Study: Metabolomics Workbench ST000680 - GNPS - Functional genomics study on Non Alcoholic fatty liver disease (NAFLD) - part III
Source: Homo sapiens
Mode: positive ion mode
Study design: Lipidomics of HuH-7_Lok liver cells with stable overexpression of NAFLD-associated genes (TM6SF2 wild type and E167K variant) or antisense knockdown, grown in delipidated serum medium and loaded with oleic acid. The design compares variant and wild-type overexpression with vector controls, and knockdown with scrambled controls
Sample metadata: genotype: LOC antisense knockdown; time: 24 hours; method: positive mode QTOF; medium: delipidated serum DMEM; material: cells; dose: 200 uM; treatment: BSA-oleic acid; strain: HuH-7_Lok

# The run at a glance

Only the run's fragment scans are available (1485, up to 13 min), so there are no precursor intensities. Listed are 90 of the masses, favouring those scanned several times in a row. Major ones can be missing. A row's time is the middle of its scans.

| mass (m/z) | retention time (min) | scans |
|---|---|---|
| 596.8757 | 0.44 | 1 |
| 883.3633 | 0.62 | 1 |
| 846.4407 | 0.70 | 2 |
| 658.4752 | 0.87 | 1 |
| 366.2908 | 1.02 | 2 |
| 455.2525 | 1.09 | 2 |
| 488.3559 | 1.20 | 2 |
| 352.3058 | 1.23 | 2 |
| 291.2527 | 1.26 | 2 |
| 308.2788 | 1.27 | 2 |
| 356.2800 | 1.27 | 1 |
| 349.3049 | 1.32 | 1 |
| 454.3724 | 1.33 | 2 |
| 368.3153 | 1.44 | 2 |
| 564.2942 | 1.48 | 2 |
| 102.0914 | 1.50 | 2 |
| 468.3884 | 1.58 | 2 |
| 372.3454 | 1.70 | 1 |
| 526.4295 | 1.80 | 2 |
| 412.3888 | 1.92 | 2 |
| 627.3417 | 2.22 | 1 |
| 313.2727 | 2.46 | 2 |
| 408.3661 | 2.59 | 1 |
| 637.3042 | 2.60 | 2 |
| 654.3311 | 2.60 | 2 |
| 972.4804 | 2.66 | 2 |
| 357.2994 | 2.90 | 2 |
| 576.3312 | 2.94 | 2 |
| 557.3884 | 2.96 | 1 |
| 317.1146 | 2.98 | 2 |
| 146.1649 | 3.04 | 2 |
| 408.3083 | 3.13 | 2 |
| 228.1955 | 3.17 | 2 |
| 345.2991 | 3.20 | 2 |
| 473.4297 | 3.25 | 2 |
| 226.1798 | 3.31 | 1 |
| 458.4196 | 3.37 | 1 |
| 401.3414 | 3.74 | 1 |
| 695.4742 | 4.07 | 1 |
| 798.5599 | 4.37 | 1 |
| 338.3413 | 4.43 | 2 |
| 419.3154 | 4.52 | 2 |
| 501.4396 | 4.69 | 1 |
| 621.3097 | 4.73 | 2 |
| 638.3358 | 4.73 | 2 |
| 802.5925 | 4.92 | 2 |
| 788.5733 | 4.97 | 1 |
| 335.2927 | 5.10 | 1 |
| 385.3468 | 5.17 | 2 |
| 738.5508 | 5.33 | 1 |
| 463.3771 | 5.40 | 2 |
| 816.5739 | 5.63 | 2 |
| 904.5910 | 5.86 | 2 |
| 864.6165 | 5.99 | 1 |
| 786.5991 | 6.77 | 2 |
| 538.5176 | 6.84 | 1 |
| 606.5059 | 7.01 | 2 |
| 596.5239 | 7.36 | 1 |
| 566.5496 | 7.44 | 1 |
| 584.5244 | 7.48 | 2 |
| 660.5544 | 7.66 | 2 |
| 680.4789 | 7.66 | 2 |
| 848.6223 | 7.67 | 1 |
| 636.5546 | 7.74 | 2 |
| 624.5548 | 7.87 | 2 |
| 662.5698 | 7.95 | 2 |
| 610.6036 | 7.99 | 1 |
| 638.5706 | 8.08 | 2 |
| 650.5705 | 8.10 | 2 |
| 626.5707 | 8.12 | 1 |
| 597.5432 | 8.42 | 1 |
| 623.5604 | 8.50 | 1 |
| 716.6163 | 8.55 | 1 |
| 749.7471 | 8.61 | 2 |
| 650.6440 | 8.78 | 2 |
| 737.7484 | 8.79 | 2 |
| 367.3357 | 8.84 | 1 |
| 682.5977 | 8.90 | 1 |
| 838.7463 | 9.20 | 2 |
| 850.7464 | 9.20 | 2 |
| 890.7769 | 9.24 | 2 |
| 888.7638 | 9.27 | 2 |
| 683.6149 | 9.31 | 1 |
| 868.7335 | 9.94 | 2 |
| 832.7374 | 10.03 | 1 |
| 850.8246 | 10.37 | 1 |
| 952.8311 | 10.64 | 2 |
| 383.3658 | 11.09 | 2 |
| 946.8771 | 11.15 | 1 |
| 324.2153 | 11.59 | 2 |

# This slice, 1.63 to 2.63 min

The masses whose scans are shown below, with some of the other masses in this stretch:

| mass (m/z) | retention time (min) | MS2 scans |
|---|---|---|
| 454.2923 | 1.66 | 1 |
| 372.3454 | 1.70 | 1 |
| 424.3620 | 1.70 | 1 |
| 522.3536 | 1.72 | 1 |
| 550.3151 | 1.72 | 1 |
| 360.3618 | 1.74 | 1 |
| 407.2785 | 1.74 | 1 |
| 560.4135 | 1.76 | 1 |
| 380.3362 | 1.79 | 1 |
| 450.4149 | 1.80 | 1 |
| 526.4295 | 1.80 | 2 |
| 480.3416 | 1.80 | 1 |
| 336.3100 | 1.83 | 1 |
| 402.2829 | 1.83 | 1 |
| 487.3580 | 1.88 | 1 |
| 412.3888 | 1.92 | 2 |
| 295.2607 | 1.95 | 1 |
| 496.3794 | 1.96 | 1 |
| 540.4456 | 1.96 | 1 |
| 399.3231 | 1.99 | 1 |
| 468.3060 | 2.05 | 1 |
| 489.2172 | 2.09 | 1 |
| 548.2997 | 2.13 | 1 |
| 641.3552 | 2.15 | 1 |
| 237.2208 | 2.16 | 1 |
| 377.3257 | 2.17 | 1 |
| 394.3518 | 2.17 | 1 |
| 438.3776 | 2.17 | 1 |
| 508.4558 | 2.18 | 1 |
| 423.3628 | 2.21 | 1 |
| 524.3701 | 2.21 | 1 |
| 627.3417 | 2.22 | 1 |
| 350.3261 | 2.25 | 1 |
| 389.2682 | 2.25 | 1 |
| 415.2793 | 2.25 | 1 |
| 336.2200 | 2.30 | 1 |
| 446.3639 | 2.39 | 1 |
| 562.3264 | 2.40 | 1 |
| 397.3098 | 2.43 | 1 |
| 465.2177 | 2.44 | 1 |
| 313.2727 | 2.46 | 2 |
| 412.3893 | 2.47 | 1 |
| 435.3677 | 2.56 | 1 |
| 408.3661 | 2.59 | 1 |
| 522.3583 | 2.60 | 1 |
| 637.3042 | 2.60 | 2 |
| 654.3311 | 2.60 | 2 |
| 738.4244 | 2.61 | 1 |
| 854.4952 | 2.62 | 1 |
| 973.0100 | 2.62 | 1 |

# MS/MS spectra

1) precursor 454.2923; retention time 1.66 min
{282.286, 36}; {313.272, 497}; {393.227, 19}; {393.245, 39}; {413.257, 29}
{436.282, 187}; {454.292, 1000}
[M+H]+ of LPE 16:0, C21H44NO7P (rule-based lipid annotation).
Peak assignments: 436.282 C21H43NO6P+; 454.292 C21H45NO7P+ precursor

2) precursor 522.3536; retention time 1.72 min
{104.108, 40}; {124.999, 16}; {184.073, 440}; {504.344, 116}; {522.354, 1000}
LPC 18:1, C26H52NO7P, [M+H]+; lysophosphatidylcholine by its class-specific fragments. Double-bond position and branching are not determined.
Peak assignments: 104.108 C5H14NO+; 184.073 C5H15NO4P+; 504.344 C26H51NO6P+; 522.354 C26H53NO7P+ precursor

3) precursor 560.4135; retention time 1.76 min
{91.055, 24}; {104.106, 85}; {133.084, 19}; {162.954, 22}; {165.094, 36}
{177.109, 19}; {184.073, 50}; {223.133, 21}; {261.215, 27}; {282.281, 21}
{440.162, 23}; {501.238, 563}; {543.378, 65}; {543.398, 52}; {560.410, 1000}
Ion formula probably C30H58NO8+. The call may need more than this one scan.

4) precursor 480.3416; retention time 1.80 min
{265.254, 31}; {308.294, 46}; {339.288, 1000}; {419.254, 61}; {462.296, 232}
Ion formula probably C24H51NO6P+. (p = 0.57).
Peak assignments: 308.294 C20H38NO+; 339.288 C21H39O3+

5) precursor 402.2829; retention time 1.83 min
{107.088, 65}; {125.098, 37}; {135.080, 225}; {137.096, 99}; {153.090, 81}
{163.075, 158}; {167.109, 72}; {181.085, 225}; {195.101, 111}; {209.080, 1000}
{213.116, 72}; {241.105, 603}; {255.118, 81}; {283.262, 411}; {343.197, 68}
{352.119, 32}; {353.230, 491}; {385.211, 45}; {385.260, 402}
Low-mass fragments fit 137.096 C9H13O+, 135.080 C9H11O+. No confident formula. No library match.

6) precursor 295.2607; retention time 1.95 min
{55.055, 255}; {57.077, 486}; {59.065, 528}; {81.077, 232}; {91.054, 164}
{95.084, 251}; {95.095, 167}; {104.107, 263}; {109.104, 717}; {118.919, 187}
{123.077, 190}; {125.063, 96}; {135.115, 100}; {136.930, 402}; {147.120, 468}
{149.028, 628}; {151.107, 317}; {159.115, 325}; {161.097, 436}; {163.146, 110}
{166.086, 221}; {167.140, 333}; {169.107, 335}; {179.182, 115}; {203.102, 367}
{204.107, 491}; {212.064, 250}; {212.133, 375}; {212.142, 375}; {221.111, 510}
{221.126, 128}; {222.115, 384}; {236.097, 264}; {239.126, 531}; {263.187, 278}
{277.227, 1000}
Low-mass fragments fit 104.107 C5H14NO+, 91.054 C7H7+. No confident formula. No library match.

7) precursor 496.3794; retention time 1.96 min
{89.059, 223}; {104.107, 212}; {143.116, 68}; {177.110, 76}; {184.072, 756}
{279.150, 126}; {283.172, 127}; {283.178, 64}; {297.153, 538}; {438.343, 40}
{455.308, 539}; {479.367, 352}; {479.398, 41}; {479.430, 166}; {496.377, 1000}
Low-mass fragments fit 104.107 C5H14NO+, 89.059 C4H9O2+. No confident formula. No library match.

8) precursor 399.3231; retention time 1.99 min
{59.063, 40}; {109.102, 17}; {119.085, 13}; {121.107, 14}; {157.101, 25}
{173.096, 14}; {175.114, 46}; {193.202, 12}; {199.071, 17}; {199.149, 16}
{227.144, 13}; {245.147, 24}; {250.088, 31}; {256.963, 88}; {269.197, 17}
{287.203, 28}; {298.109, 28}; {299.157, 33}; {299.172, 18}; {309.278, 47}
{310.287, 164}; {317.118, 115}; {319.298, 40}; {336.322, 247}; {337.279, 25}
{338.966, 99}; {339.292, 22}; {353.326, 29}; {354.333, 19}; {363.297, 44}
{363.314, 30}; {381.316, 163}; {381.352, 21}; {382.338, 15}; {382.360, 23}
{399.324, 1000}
Low-mass fragments fit 157.101 C12H13+, 119.085 C9H11+, 109.102 C8H13+. No confident formula. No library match.

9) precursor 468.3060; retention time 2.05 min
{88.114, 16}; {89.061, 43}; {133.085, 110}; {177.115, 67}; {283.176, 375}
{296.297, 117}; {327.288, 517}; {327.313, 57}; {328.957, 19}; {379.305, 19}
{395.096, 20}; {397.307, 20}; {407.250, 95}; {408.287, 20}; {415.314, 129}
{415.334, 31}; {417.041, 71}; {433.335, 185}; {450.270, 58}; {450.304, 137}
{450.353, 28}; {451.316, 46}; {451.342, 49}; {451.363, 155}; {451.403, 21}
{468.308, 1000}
lysophosphatidylethanolamine; LPE 17:0; C22H46NO7P; [M+H]+.
Peak assignments: 133.085 C6H13O3+; 177.115 C11H15NO+•; 327.288 C20H39O3+; 468.308 C22H47NO7P+ precursor

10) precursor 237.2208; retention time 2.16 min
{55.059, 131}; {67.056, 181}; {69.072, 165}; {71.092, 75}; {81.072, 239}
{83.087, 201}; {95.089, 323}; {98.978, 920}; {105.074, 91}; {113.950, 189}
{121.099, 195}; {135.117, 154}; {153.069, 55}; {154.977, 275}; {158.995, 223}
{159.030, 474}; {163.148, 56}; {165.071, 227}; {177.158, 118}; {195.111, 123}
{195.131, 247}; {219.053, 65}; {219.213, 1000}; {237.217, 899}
Low-mass fragments fit 163.148 C12H19+, 135.117 C10H15+. No confident formula. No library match.

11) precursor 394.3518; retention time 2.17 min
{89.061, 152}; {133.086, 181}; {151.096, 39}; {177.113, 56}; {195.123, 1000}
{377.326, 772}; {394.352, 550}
Ion C21H48NO5+, likely [M+NH4]+ of C21H44O5; structure open. (p = 0.95). Class: Organooxygen compounds.
Peak assignments: 195.123 C8H19O5+; 377.326 C21H45O5+; 394.352 C21H48NO5+ precursor
Ranked candidates for C21H44O5 [M+NH4]+: 2-[2-[2-(2-tridecoxyethoxy)ethoxy]ethoxy]ethanol, CCCCCCCCCCCCCOCCOCCOCCOCCO (0.26); 2-[2-[2-[2-(11-methyldodecoxy)ethoxy]ethoxy]ethoxy]ethanol, CC(C)CCCCCCCCCCOCCOCCOCCOCCO (0.03); other (0.71)

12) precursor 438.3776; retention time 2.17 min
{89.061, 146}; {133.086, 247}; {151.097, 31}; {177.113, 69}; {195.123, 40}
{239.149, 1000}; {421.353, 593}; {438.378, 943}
Ion C23H52NO6+, likely [M+NH4]+ of C23H48O6; structure open. (p = 0.98).
Peak assignments: 195.123 C8H19O5+; 239.149 C10H23O6+; 421.353 C23H49O6+; 438.378 C23H52NO6+ precursor
Ranked candidates for C23H48O6 [M+NH4]+: 2-[2-[2-[2-(2-tridecoxyethoxy)ethoxy]ethoxy]ethoxy]ethanol, CCCCCCCCCCCCCOCCOCCOCCOCCOCCO (0.20); CCCCCCCCCCCC(C)OCCOCCOCCOCCOCCO (in silico) (0.08); CC(C)CC(C)CCCC(C)CCOCCOCCOCCOCCOCCO (0.03); other (0.69)

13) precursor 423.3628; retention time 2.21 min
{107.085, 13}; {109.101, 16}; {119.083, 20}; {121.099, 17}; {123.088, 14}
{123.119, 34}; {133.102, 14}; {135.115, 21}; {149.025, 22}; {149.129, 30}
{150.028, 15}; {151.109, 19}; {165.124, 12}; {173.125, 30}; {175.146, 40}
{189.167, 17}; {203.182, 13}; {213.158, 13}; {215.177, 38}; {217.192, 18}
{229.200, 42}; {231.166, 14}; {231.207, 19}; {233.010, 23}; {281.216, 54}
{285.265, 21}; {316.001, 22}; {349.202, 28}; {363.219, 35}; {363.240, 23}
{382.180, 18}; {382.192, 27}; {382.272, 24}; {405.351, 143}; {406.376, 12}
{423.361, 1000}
Low-mass fragments fit 149.129 C6H17N2O2+, 133.102 C10H13+, 109.101 C8H13+, 107.085 C8H11+. No confident formula. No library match.

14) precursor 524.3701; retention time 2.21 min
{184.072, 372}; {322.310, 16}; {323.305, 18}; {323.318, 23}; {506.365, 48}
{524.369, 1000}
LPC 18:0, C26H54NO7P, [M+H]+ (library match).
Peak assignments: 524.369 C26H55NO7P+ precursor

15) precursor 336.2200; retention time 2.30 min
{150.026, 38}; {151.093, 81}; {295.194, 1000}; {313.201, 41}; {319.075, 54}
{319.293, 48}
Tentative formulas, best first: C16H34NO4S+ 0.14. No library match.

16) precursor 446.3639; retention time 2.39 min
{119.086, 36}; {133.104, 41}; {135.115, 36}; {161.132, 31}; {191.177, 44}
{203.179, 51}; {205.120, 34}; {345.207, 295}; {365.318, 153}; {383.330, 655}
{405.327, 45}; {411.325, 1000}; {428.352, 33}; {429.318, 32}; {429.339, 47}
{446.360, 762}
Ion C28H48NO3+, likely [M+NH4]+ of C28H44O3; structure open. (p = 0.90).
Peak assignments: 203.179 C15H23+; 383.330 C27H43O+; 411.325 C28H43O2+; 446.360 C28H48NO3+ precursor
Ranked candidates for C28H44O3 [M+NH4]+: CC1CCC2(C(=O)O)CCC3C(=CCC4C3(C)CCC3C(C)(C)C(O)CCC34C)C2C1 (0.33); CC1CCCC2(C(=O)O)CCC3C(=CCC4C3(C)CCC3C(C)(C)C(O)CCC34C)C12 (0.14); C=C(C)C1CCC2(C(=O)O)CCC3C(CCC4C3CCC3C(C)(C)C(O)CCC43C)C12 (0.04); CC1C(O)CCC2(C)C1CCC1(C)C3CCC4(C(=O)O)CCC(C)(C)CC4C3=CCC12 (0.04); other (0.45)

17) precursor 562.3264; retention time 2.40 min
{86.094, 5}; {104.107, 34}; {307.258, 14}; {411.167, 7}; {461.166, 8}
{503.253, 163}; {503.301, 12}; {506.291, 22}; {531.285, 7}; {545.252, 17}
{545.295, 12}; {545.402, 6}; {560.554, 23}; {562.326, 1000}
Mass differences fit C3H9N to 503.253. Low-mass fragments fit 104.107 C5H14NO+. No confident formula. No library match.

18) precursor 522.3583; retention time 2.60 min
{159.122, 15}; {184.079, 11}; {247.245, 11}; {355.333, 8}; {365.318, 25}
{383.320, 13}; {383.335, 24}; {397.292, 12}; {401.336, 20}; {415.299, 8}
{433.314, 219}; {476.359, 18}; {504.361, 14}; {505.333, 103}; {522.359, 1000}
Composition C30H52NO4S+; not identified further. (p = 0.93). Class: Steroids and steroid derivatives.
Peak assignments: 184.079 C9H14NOS+; 383.335 C24H47OS+; 397.292 C27H41S+; 433.314 C27H45O2S+; 505.333 C30H49O4S+; 522.359 C30H52NO4S+ precursor

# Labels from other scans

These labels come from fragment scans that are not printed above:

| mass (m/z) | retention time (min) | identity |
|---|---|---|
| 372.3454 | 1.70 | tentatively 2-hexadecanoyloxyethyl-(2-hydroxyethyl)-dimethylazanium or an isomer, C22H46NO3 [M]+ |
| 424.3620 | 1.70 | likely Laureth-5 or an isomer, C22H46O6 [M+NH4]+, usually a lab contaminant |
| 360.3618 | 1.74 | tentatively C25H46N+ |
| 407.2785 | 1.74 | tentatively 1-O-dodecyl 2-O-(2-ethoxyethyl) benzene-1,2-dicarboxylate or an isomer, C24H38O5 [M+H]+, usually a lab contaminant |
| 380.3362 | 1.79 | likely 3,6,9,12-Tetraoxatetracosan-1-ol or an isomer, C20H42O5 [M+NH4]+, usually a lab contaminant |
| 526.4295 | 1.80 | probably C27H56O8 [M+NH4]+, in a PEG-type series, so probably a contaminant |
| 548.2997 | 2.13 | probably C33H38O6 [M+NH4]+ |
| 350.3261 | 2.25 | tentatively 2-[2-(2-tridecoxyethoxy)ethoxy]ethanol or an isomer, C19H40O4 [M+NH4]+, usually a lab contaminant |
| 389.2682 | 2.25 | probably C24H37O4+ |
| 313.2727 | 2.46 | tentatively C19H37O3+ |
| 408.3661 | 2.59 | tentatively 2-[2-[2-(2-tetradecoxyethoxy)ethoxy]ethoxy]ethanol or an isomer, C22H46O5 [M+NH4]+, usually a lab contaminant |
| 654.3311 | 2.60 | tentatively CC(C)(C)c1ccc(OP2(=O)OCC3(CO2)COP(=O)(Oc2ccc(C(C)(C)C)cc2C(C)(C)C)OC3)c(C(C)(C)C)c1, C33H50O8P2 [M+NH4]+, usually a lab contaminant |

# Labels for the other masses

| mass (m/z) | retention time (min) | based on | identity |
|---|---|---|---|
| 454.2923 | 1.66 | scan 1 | LPE 16:0, C21H44NO7P [M+H]+ |
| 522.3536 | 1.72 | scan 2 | LPC 18:1, C26H52NO7P [M+H]+ |
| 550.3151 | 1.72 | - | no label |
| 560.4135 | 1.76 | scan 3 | tentatively C30H58NO8+ |
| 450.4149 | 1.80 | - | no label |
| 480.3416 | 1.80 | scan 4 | tentatively C24H51NO6P+ |
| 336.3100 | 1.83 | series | probably a PEG-type polymer or detergent, in a series with steps of C2H4O |
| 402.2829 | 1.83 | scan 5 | no label |
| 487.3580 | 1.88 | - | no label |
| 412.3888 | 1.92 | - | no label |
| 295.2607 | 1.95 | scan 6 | no label |
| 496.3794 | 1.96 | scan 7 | no label |
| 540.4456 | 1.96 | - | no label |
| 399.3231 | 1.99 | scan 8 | no label |
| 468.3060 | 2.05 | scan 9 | LPE 17:0, C22H46NO7P [M+H]+ |
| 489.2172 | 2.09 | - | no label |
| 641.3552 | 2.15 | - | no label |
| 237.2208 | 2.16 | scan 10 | no label |
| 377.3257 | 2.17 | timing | probably [M+H]+ of the molecule that gives 394.3518 (C21H44O5), in a PEG-type series, so probably a contaminant |
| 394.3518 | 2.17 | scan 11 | probably C21H44O5 [M+NH4]+, in a PEG-type series, so probably a contaminant |
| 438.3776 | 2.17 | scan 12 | probably C23H48O6 [M+NH4]+, in a PEG-type series, so probably a contaminant |
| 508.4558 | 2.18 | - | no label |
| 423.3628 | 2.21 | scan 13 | no label |
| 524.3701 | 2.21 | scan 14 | putatively LPC 18:0, C26H54NO7P [M+H]+ |
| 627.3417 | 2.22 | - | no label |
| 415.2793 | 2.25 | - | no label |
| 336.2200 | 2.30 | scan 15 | no label |
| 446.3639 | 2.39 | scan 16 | probably C28H44O3 [M+NH4]+ |
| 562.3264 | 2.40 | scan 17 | no label |
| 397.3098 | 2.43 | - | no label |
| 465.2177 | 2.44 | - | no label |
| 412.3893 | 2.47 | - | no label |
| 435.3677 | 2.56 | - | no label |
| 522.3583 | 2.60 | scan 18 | C30H52NO4S+ |
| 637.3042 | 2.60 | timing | probably [M+H]+ of the molecule that gives 654.3311 (C33H50O8P2), usually a lab contaminant |
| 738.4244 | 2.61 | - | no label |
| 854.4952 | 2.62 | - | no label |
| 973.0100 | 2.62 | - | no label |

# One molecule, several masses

- At 2.17 min, 2 masses probably come from one molecule, C21H44O5, in a PEG-type series, so probably a contaminant: 394.3518 [M+NH4]+ and 377.3257 [M+H]+.
- At 2.60 min, 2 masses probably come from one molecule, tentatively CC(C)(C)c1ccc(OP2(=O)OCC3(CO2)COP(=O)(Oc2ccc(C(C)(C)C)cc2C(C)(C)C)OC3)c(C(C)(C)C)c1 (C33H50O8P2), usually a lab contaminant: 654.3311 [M+NH4]+ and 637.3042 [M+H]+.